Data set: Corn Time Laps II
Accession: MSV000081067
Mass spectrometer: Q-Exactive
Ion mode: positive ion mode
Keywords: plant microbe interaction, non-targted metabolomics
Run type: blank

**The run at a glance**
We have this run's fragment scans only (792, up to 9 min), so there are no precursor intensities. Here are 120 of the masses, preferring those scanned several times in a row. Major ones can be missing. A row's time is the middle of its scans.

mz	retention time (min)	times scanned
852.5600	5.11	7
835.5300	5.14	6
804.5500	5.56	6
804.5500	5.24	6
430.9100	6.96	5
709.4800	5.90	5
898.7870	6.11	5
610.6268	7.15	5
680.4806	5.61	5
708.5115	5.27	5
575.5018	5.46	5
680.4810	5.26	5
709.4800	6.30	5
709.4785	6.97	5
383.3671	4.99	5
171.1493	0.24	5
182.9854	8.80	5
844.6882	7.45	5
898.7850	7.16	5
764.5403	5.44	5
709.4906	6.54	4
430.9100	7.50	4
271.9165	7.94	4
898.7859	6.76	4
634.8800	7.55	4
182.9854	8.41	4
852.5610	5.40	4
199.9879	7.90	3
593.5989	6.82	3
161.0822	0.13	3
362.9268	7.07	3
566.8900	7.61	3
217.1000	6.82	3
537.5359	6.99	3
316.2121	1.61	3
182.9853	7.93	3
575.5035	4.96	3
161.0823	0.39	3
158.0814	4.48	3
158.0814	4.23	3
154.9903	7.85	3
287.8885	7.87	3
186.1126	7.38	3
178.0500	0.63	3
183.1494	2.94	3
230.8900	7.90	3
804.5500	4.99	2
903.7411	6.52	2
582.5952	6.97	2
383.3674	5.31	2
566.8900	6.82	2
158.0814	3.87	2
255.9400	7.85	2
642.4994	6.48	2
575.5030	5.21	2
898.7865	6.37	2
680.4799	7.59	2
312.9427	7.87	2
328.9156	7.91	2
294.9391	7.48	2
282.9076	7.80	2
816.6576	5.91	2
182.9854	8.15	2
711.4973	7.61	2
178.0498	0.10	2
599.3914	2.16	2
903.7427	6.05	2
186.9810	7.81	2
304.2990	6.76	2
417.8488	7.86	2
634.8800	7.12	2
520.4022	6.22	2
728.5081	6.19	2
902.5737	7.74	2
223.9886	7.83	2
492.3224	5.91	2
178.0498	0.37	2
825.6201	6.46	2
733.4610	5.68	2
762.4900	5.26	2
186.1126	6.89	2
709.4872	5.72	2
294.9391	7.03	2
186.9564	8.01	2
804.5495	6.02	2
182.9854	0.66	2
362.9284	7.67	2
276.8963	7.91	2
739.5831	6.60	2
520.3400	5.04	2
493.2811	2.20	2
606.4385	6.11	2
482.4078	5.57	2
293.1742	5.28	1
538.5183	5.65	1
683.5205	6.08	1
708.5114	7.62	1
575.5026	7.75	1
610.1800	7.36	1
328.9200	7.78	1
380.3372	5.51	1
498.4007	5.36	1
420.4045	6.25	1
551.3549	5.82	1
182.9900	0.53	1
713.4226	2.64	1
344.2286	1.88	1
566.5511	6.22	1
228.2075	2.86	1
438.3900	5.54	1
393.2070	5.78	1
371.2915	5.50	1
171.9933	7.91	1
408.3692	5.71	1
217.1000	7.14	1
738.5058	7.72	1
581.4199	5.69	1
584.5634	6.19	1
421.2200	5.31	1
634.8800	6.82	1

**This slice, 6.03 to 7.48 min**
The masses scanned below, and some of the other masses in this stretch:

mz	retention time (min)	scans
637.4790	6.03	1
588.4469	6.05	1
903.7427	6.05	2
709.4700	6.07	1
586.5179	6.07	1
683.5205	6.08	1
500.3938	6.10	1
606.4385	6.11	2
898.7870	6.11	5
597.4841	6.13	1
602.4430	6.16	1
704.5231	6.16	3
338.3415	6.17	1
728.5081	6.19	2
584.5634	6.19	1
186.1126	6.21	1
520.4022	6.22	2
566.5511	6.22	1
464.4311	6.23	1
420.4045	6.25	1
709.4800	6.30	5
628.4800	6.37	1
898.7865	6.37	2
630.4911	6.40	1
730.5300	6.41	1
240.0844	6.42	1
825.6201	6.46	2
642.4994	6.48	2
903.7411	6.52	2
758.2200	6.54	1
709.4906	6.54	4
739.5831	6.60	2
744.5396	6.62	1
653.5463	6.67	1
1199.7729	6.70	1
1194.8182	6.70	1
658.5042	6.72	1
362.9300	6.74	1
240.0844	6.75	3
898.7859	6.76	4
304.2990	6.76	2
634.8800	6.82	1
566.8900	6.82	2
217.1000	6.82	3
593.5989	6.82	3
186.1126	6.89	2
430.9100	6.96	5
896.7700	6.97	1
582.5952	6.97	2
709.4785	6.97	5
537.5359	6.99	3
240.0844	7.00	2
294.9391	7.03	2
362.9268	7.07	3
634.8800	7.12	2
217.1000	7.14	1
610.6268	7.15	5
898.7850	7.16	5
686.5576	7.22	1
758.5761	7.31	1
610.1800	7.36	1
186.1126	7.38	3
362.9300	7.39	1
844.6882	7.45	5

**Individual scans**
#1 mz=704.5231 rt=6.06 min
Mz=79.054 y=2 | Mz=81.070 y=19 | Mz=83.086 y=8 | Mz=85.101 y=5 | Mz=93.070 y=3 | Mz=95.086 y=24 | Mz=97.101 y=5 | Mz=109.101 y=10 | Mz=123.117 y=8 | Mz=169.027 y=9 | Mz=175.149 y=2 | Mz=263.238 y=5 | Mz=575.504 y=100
The ion is C38H75NO8P+. Confidence 1.00. Class: Glycerophospholipids.
Annotated peaks: 81.070 C6H9+; 83.086 C6H11+; 85.101 C6H13+; 95.086 C7H11+; 97.101 C7H13+; 109.101 C8H13+; 123.117 C9H15+; 169.027 C4H10O5P+; 263.238 C18H31O+; 575.504 C37H67O4+

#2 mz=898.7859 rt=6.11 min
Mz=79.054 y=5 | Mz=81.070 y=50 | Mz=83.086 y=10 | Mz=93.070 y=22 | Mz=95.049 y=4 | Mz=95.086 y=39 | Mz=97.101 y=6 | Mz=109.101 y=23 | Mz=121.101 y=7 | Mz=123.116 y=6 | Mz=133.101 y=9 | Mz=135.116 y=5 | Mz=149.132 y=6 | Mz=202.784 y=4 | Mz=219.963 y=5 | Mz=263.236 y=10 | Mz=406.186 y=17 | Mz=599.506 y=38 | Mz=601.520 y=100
[M+NH4]+ of TG 54:5, C57H100O6 (rule-based lipid annotation).
Annotated peaks: 79.054 C6H7+; 81.070 C6H9+; 83.086 C6H11+; 93.070 C7H9+; 95.049 C6H7O+; 95.086 C7H11+; 97.101 C7H13+; 109.101 C8H13+; 121.101 C9H13+; 123.116 C9H15+; 133.101 C10H13+; 135.116 C10H15+; 149.132 C11H17+; 263.236 C18H31O+; 599.506 C39H67O4+; 601.520 C39H69O4+

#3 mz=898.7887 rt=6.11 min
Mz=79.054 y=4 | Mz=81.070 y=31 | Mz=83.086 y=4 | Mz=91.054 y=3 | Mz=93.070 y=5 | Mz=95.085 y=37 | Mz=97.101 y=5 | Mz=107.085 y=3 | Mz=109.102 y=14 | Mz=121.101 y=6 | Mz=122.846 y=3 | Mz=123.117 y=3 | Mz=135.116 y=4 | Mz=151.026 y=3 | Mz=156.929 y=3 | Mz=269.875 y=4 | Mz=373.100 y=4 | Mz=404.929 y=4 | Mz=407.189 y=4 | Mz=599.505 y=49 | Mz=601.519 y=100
Level 3: TG 54:5 | C57H100O6 | [M+NH4]+.
Annotated peaks: 79.054 C6H7+; 81.070 C6H9+; 93.070 C7H9+; 95.085 C7H11+; 97.101 C7H13+; 109.102 C8H13+; 121.101 C9H13+; 599.505 C39H67O4+; 601.519 C39H69O4+

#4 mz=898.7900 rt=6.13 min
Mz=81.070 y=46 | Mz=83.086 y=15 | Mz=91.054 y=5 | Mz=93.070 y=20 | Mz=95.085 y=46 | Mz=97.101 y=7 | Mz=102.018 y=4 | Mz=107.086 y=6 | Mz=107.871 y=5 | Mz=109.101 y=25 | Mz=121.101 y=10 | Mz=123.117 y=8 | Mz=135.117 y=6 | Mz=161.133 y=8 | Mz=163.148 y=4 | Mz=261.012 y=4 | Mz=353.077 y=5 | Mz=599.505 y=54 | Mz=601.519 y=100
[M+NH4]+ of TG 54:5, C57H100O6 (rule-based lipid annotation).
Annotated peaks: 81.070 C6H9+; 83.086 C6H11+; 91.054 C7H7+; 93.070 C7H9+; 95.085 C7H11+; 97.101 C7H13+; 107.086 C8H11+; 109.101 C8H13+; 121.101 C9H13+; 123.117 C9H15+; 135.117 C10H15+; 161.133 C12H17+; 163.148 C12H19+; 599.505 C39H67O4+; 601.519 C39H69O4+

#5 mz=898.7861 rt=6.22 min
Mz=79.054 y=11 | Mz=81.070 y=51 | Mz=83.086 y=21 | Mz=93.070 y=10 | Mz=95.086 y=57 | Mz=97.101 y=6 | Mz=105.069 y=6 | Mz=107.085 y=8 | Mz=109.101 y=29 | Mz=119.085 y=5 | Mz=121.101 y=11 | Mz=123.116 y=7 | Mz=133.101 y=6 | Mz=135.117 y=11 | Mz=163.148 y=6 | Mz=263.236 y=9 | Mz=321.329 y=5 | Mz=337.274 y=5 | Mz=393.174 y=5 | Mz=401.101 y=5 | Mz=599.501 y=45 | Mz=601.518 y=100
Level 3: TG 54:5 | C57H100O6 | [M+NH4]+.
Annotated peaks: 79.054 C6H7+; 81.070 C6H9+; 83.086 C6H11+; 93.070 C7H9+; 95.086 C7H11+; 97.101 C7H13+; 105.069 C8H9+; 107.085 C8H11+; 109.101 C8H13+; 119.085 C9H11+; 121.101 C9H13+; 123.116 C9H15+; 133.101 C10H13+; 135.117 C10H15+; 163.148 C12H19+; 263.236 C18H31O+; 337.274 C21H37O3+; 599.501 C39H67O4+; 601.518 C39H69O4+

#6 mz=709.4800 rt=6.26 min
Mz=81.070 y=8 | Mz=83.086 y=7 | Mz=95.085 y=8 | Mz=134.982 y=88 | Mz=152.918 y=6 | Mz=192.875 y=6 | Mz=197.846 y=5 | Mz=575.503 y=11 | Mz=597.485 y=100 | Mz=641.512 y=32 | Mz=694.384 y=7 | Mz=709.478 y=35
Ion C38H71NaO8P+, likely [M+Na]+ of C38H71O8P; structure open. Confidence 0.96. Class: Glycerophospholipids.
Annotated peaks: 81.070 C6H9+; 83.086 C6H11+; 95.085 C7H11+; 134.982 CH5NaO4P+; 709.478 precursor

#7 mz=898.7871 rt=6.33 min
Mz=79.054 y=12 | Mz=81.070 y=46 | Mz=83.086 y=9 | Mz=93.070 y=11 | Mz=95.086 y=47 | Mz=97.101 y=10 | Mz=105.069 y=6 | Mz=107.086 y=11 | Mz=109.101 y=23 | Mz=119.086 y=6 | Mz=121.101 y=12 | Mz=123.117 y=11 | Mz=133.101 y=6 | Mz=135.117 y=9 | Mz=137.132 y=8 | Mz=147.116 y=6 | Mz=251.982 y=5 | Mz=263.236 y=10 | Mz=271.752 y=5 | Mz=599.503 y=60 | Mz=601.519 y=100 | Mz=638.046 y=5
triacylglycerol; TG 54:5; C57H100O6; [M+NH4]+.
Annotated peaks: 79.054 C6H7+; 81.070 C6H9+; 83.086 C6H11+; 93.070 C7H9+; 95.086 C7H11+; 97.101 C7H13+; 105.069 C8H9+; 107.086 C8H11+; 109.101 C8H13+; 119.086 C9H11+; 121.101 C9H13+; 123.117 C9H15+; 133.101 C10H13+; 135.117 C10H15+; 137.132 C10H17+; 147.116 C11H15+; 263.236 C18H31O+; 599.503 C39H67O4+; 601.519 C39H69O4+

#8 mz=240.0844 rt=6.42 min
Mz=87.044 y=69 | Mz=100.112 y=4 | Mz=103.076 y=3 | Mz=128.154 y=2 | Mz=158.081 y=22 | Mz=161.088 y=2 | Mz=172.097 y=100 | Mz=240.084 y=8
Ion C9H15NNaO5+, likely [M+Na]+ of C9H15NO5; structure open. Confidence 0.90. Class: Carboxylic acids and derivatives. This ion alone may not settle the call.
Annotated peaks: 87.044 C4H7O2+; 158.081 C7H12NO3+ loss of C2H3NaO2; 172.097 C8H14NO3+ loss of CHNaO2; 240.084 precursor

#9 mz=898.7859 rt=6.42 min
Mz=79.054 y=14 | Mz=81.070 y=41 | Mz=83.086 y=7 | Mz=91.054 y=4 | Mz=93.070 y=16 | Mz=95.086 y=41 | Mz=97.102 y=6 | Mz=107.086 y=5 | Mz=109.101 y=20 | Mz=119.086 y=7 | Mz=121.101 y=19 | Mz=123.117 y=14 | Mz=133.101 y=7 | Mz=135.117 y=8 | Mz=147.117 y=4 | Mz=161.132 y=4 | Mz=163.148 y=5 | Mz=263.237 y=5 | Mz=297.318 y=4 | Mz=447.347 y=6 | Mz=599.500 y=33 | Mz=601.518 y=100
[M+NH4]+ of TG 54:5, C57H100O6 (rule-based lipid annotation).
Annotated peaks: 79.054 C6H7+; 81.070 C6H9+; 83.086 C6H11+; 91.054 C7H7+; 93.070 C7H9+; 95.086 C7H11+; 97.102 C7H13+; 107.086 C8H11+; 109.101 C8H13+; 119.086 C9H11+; 121.101 C9H13+; 123.117 C9H15+; 133.101 C10H13+; 135.117 C10H15+; 147.117 C11H15+; 161.132 C12H17+; 163.148 C12H19+; 263.237 C18H31O+; 447.347 C28H47O4+; 599.500 C39H67O4+; 601.518 C39H69O4+

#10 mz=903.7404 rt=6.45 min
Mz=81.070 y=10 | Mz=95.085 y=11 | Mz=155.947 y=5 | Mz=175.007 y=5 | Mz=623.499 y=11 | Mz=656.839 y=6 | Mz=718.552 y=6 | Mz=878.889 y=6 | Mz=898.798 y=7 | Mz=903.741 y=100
Ion formula probably C57H100NaO6+.
Annotated peaks: 81.070 C6H9+; 95.085 C7H11+; 623.499 C39H68NaO4+; 718.552 C45H75NaO5+•; 903.741 precursor

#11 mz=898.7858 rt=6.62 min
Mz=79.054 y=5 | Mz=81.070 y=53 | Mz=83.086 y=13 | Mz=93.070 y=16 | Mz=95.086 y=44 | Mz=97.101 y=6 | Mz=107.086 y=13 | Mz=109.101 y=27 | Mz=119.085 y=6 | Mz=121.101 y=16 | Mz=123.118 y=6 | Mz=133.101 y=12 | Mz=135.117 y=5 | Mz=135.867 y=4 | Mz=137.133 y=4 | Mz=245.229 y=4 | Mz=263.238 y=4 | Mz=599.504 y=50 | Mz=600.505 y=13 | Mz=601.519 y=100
Level 3: TG 54:5 | C57H100O6 | [M+NH4]+. Only the total of carbons and double bonds is known.
Annotated peaks: 79.054 C6H7+; 81.070 C6H9+; 83.086 C6H11+; 93.070 C7H9+; 95.086 C7H11+; 97.101 C7H13+; 107.086 C8H11+; 109.101 C8H13+; 119.085 C9H11+; 121.101 C9H13+; 123.118 C9H15+; 133.101 C10H13+; 135.117 C10H15+; 263.238 C18H31O+; 599.504 C39H67O4+; 601.519 C39H69O4+

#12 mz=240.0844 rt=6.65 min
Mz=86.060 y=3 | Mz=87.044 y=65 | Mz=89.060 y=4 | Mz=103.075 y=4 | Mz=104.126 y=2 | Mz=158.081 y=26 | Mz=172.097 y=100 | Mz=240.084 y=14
Ion C9H15NNaO5+, likely [M+Na]+ of C9H15NO5; structure open. Confidence 0.92. Class: Carboxylic acids and derivatives. This ion alone may not settle the call.
Annotated peaks: 87.044 C4H7O2+; 158.081 C7H12NO3+ loss of C2H3NaO2; 172.097 C8H14NO3+ loss of CHNaO2; 240.084 precursor

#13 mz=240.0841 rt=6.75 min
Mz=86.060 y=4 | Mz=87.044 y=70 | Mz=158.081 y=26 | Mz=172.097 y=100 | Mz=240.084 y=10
Ion C9H15NNaO5+, likely [M+Na]+ of C9H15NO5; structure open. Confidence 0.92. Class: Carboxylic acids and derivatives. This ion alone may not settle the call.
Annotated peaks: 87.044 C4H7O2+; 158.081 C7H12NO3+ loss of C2H3NaO2; 172.097 C8H14NO3+ loss of CHNaO2; 240.084 precursor

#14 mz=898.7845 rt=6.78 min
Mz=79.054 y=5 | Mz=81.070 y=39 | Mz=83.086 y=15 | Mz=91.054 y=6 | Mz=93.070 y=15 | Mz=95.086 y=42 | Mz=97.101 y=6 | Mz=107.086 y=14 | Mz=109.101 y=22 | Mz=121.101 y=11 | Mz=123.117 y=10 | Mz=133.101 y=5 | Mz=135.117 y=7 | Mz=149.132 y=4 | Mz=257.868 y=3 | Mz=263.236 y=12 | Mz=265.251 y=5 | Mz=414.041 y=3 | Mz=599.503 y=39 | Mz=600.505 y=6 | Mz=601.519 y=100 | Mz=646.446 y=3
Lipid: TG 54:5 (C57H100O6, [M+NH4]+).
Annotated peaks: 79.054 C6H7+; 81.070 C6H9+; 83.086 C6H11+; 91.054 C7H7+; 93.070 C7H9+; 95.086 C7H11+; 97.101 C7H13+; 107.086 C8H11+; 109.101 C8H13+; 121.101 C9H13+; 123.117 C9H15+; 133.101 C10H13+; 135.117 C10H15+; 149.132 C11H17+; 263.236 C18H31O+; 265.251 C18H33O+; 599.503 C39H67O4+; 601.519 C39H69O4+

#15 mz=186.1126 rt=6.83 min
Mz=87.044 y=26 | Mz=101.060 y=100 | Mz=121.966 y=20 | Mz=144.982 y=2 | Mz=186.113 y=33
The ion is C9H16NO3+. Confidence 0.99.
Annotated peaks: 87.044 C4H7O2+ loss of C5H9NO; 101.060 C5H9O2+ loss of C4H7NO; 186.113 precursor

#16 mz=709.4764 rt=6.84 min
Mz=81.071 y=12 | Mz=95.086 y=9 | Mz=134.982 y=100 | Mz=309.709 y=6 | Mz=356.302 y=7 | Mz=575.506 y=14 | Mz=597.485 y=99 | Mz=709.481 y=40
Ion C38H71NaO8P+, likely [M+Na]+ of C38H71O8P; structure open. Confidence 0.98. Class: Glycerophospholipids.
Annotated peaks: 81.071 C6H9+; 95.086 C7H11+; 134.982 CH5NaO4P+; 575.506 C37H67O4+; 709.481 precursor

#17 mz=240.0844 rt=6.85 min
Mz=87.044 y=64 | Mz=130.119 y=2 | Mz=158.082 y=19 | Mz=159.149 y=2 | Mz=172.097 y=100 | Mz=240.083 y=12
Ion C9H15NNaO5+, likely [M+Na]+ of C9H15NO5; structure open. Confidence 0.91. Class: Carboxylic acids and derivatives. This ion alone may not settle the call.
Annotated peaks: 87.044 C4H7O2+; 158.082 C7H12NO3+ loss of C2H3NaO2; 172.097 C8H14NO3+ loss of CHNaO2; 240.083 precursor

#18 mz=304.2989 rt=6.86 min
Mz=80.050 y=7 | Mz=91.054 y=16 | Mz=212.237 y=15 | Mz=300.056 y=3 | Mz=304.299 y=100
The ion is C21H38N+. Confidence 1.00. Class: Benzene and substituted derivatives.
Annotated peaks: 80.050 C5H6N+; 91.054 C7H7+; 212.237 C14H30N+ loss of C7H8; 304.299 precursor

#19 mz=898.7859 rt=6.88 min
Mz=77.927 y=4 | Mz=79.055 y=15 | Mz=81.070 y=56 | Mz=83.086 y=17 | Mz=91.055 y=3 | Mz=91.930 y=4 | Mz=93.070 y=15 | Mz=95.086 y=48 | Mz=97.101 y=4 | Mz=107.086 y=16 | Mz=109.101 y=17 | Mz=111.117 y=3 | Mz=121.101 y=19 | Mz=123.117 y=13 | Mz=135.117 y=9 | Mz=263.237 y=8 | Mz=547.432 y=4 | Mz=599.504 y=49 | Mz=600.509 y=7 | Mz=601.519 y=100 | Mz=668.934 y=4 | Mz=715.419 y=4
[M+NH4]+ of TG 54:5, C57H100O6 (rule-based lipid annotation).
Annotated peaks: 79.055 C6H7+; 81.070 C6H9+; 83.086 C6H11+; 93.070 C7H9+; 95.086 C7H11+; 97.101 C7H13+; 107.086 C8H11+; 109.101 C8H13+; 121.101 C9H13+; 123.117 C9H15+; 135.117 C10H15+; 263.237 C18H31O+; 599.504 C39H67O4+; 601.519 C39H69O4+

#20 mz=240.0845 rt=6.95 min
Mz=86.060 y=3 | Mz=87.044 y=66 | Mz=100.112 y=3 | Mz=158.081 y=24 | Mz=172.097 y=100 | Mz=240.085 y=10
Ion C9H15NNaO5+, likely [M+Na]+ of C9H15NO5; structure open. Confidence 0.92. Class: Carboxylic acids and derivatives. This ion alone may not settle the call.
Annotated peaks: 87.044 C4H7O2+; 158.081 C7H12NO3+ loss of C2H3NaO2; 172.097 C8H14NO3+ loss of CHNaO2; 240.085 precursor

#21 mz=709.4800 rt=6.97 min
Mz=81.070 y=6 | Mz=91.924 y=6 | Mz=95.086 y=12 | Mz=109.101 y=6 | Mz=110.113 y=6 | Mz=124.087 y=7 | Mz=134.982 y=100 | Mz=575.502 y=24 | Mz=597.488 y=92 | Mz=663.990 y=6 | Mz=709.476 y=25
Ion C38H71NaO8P+, likely [M+Na]+ of C38H71O8P; structure open. Confidence 0.98. Class: Glycerophospholipids.
Annotated peaks: 81.070 C6H9+; 95.086 C7H11+; 109.101 C8H13+; 134.982 CH5NaO4P+; 709.476 precursor

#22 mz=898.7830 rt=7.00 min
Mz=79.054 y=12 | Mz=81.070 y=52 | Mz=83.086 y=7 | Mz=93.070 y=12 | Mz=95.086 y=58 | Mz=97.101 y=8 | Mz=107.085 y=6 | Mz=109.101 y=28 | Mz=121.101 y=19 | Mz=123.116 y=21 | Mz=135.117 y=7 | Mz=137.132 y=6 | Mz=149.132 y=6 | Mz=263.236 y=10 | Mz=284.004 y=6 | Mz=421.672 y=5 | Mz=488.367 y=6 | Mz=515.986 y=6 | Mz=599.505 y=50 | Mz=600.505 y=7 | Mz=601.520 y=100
[M+NH4]+ of TG 54:5, C57H100O6 (rule-based lipid annotation).
Annotated peaks: 79.054 C6H7+; 81.070 C6H9+; 83.086 C6H11+; 93.070 C7H9+; 95.086 C7H11+; 97.101 C7H13+; 107.085 C8H11+; 109.101 C8H13+; 121.101 C9H13+; 123.116 C9H15+; 135.117 C10H15+; 137.132 C10H17+; 149.132 C11H17+; 263.236 C18H31O+; 599.505 C39H67O4+; 601.520 C39H69O4+

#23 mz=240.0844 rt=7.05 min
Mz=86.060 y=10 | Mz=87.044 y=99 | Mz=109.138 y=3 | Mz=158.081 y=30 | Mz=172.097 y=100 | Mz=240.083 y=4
Ion C9H15NNaO5+, likely [M+Na]+ of C9H15NO5; structure open. Confidence 0.92. Class: Carboxylic acids and derivatives. This ion alone may not settle the call.
Annotated peaks: 86.060 C4H8NO+; 87.044 C4H7O2+; 158.081 C7H12NO3+ loss of C2H3NaO2; 172.097 C8H14NO3+ loss of CHNaO2; 240.083 precursor

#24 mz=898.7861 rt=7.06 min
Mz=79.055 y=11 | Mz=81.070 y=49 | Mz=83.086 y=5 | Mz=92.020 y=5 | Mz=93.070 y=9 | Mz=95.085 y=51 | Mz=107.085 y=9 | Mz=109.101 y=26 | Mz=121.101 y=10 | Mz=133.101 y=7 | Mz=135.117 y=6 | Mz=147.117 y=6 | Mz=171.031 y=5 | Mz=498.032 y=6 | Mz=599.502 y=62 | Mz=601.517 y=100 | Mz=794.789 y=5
[M+NH4]+ of TG 54:5, C57H100O6 (rule-based lipid annotation). Sum composition; the individual chains are not resolved.
Annotated peaks: 79.055 C6H7+; 81.070 C6H9+; 83.086 C6H11+; 93.070 C7H9+; 95.085 C7H11+; 107.085 C8H11+; 109.101 C8H13+; 121.101 C9H13+; 133.101 C10H13+; 135.117 C10H15+; 147.117 C11H15+; 599.502 C39H67O4+; 601.517 C39H69O4+

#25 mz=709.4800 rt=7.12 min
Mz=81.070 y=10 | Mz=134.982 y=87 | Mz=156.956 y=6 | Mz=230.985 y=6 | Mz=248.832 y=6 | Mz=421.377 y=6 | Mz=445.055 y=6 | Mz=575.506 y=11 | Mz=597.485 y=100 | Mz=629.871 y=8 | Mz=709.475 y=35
Ion C38H71NaO8P+, likely [M+Na]+ of C38H71O8P; structure open. Confidence 0.96. Class: Glycerophospholipids.
Annotated peaks: 81.070 C6H9+; 134.982 CH5NaO4P+; 575.506 C37H67O4+; 709.475 precursor

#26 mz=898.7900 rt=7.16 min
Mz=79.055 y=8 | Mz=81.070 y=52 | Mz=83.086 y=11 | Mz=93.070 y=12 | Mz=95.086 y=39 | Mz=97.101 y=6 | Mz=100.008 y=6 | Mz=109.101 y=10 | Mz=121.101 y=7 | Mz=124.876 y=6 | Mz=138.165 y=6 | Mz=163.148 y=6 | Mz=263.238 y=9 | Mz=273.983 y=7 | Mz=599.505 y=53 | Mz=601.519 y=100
[M+NH4]+ of TG 54:5, C57H100O6 (rule-based lipid annotation).
Annotated peaks: 79.055 C6H7+; 81.070 C6H9+; 83.086 C6H11+; 93.070 C7H9+; 95.086 C7H11+; 97.101 C7H13+; 109.101 C8H13+; 121.101 C9H13+; 163.148 C12H19+; 263.238 C18H31O+; 599.505 C39H67O4+; 601.519 C39H69O4+

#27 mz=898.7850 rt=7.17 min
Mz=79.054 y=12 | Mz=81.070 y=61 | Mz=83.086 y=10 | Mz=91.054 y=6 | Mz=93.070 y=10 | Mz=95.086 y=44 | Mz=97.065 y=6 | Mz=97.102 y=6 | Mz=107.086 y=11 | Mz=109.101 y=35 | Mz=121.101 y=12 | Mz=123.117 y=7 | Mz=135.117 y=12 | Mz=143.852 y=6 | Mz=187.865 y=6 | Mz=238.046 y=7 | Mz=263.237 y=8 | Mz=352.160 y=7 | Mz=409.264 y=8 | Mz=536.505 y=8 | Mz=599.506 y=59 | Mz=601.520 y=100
Lipid: TG 54:5 (C57H100O6, [M+NH4]+).
Annotated peaks: 79.054 C6H7+; 81.070 C6H9+; 83.086 C6H11+; 91.054 C7H7+; 93.070 C7H9+; 95.086 C7H11+; 97.065 C6H9O+; 97.102 C7H13+; 107.086 C8H11+; 109.101 C8H13+; 121.101 C9H13+; 123.117 C9H15+; 135.117 C10H15+; 263.237 C18H31O+; 536.505 C34H66NO3+; 599.506 C39H67O4+; 601.520 C39H69O4+

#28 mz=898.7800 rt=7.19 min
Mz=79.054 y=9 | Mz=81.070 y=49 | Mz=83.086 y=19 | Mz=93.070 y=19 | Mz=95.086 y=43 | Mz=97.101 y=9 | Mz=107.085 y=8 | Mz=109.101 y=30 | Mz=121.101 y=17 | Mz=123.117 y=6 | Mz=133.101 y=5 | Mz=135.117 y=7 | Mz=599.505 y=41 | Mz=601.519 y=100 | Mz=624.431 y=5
Ion C57H104NO6+, likely [M+NH4]+ of C57H100O6; structure open. Confidence 0.99. Class: Glycerolipids.
Annotated peaks: 79.054 C6H7+; 81.070 C6H9+; 83.086 C6H11+; 93.070 C7H9+; 95.086 C7H11+; 97.101 C7H13+; 107.085 C8H11+; 109.101 C8H13+; 121.101 C9H13+; 123.117 C9H15+; 133.101 C10H13+; 135.117 C10H15+; 599.505 C39H67O4+; 601.519 C39H69O4+

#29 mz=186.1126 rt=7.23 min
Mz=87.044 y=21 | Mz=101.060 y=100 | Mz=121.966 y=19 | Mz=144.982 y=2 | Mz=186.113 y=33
The ion is C9H16NO3+. Confidence 0.99.
Annotated peaks: 87.044 C4H7O2+ loss of C5H9NO; 101.060 C5H9O2+ loss of C4H7NO; 186.113 precursor

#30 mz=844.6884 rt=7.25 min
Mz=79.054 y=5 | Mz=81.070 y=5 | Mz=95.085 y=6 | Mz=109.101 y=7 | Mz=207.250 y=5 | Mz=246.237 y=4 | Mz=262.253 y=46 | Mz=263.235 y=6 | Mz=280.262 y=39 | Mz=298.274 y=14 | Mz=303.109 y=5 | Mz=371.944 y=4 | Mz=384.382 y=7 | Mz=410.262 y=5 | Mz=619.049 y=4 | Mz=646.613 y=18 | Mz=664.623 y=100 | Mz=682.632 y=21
Ion C48H94NO10+, likely [M+H]+ of C48H93NO10; structure open. Confidence 0.98. Class: Sphingolipids.
Annotated peaks: 79.054 C6H7+; 81.070 C6H9+; 95.085 C7H11+; 109.101 C8H13+; 262.253 C18H32N+; 263.235 C18H31O+; 280.262 C18H34NO+; 298.274 C18H36NO2+; 303.109 C13H19O8+; 384.382 C24H50NO2+; 646.613 C42H80NO3+; 664.623 C42H82NO4+; 682.632 C42H84NO5+

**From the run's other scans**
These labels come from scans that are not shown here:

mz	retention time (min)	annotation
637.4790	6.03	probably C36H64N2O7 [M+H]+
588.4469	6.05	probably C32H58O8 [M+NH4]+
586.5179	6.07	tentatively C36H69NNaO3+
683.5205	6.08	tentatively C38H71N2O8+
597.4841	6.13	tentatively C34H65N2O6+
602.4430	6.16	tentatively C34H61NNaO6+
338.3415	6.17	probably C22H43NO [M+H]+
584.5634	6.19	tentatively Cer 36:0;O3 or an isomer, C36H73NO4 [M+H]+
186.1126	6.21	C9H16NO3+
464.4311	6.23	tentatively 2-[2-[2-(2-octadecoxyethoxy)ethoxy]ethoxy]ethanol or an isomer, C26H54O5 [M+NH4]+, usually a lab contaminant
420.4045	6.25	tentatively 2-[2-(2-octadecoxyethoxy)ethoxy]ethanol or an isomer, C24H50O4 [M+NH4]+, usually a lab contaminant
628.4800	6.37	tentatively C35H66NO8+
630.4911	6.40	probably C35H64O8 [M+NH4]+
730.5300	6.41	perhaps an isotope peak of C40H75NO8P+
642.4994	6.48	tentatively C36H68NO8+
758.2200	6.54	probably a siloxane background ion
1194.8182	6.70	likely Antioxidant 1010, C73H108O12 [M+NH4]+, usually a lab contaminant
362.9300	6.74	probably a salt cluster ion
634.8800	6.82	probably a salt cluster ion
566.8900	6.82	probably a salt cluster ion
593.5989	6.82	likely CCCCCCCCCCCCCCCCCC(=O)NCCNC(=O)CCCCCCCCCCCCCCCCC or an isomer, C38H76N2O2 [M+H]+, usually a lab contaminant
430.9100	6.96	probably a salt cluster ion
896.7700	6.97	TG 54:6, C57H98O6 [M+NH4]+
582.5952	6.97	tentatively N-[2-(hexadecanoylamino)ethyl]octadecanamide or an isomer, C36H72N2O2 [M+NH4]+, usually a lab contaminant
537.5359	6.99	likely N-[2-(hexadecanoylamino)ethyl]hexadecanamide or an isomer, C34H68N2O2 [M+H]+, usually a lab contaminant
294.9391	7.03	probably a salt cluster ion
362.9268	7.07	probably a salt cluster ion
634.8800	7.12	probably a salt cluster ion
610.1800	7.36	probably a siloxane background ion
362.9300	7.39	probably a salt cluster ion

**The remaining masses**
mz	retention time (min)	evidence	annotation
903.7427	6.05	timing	probably [M+Na]+ of the molecule that gives 898.7870 (TG 54:5)
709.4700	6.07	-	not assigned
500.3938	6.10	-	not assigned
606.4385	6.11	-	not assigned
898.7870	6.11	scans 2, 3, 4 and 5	TG 54:5, C57H100O6 [M+NH4]+
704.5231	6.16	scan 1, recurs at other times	C38H75NO8P+ (perhaps background, or a peak's tail)
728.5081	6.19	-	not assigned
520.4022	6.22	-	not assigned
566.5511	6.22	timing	probably [M+H-H2O]+ of the molecule that gives 584.5634 (tentatively Cer 36:0;O3 or an isomer)
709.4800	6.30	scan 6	probably C38H71O8P [M+Na]+
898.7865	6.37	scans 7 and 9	TG 54:5, C57H100O6 [M+NH4]+
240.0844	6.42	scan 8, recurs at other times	probably C9H15NO5 [M+Na]+ (perhaps background, or a peak's tail)
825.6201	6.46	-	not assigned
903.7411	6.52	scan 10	tentatively C57H100NaO6+
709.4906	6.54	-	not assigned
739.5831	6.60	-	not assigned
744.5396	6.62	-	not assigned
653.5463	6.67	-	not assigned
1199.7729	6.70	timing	probably [M+Na]+ of the molecule that gives 1194.8182 (likely Antioxidant 1010), usually a lab contaminant
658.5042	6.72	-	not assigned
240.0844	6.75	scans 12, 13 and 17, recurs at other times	probably C9H15NO5 [M+Na]+ (perhaps background, or a peak's tail)
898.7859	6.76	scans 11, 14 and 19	TG 54:5, C57H100O6 [M+NH4]+
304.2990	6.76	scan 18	C21H38N+
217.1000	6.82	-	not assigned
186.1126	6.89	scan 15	C9H16NO3+
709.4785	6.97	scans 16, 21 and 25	probably C38H71O8P [M+Na]+
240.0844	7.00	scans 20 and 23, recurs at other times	probably C9H15NO5 [M+Na]+ (perhaps background, or a peak's tail)
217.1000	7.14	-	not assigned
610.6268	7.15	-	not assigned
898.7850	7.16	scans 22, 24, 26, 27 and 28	TG 54:5, C57H100O6 [M+NH4]+
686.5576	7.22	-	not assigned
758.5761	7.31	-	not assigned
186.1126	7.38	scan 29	C9H16NO3+
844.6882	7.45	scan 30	probably C48H93NO10 [M+H]+

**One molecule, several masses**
- At 6.11 min, 2 masses probably come from one molecule, TG 54:5 (C57H100O6): 898.7870 [M+NH4]+ and 903.7427 [M+Na]+.
- At 6.19 min, 2 masses probably come from one molecule, tentatively Cer 36:0;O3 or an isomer (C36H73NO4): 584.5634 [M+H]+ and 566.5511 [M+H-H2O]+.
- At 6.70 min, 2 masses probably come from one molecule, likely Antioxidant 1010 (C73H108O12), usually a lab contaminant: 1194.8182 [M+NH4]+ and 1199.7729 [M+Na]+.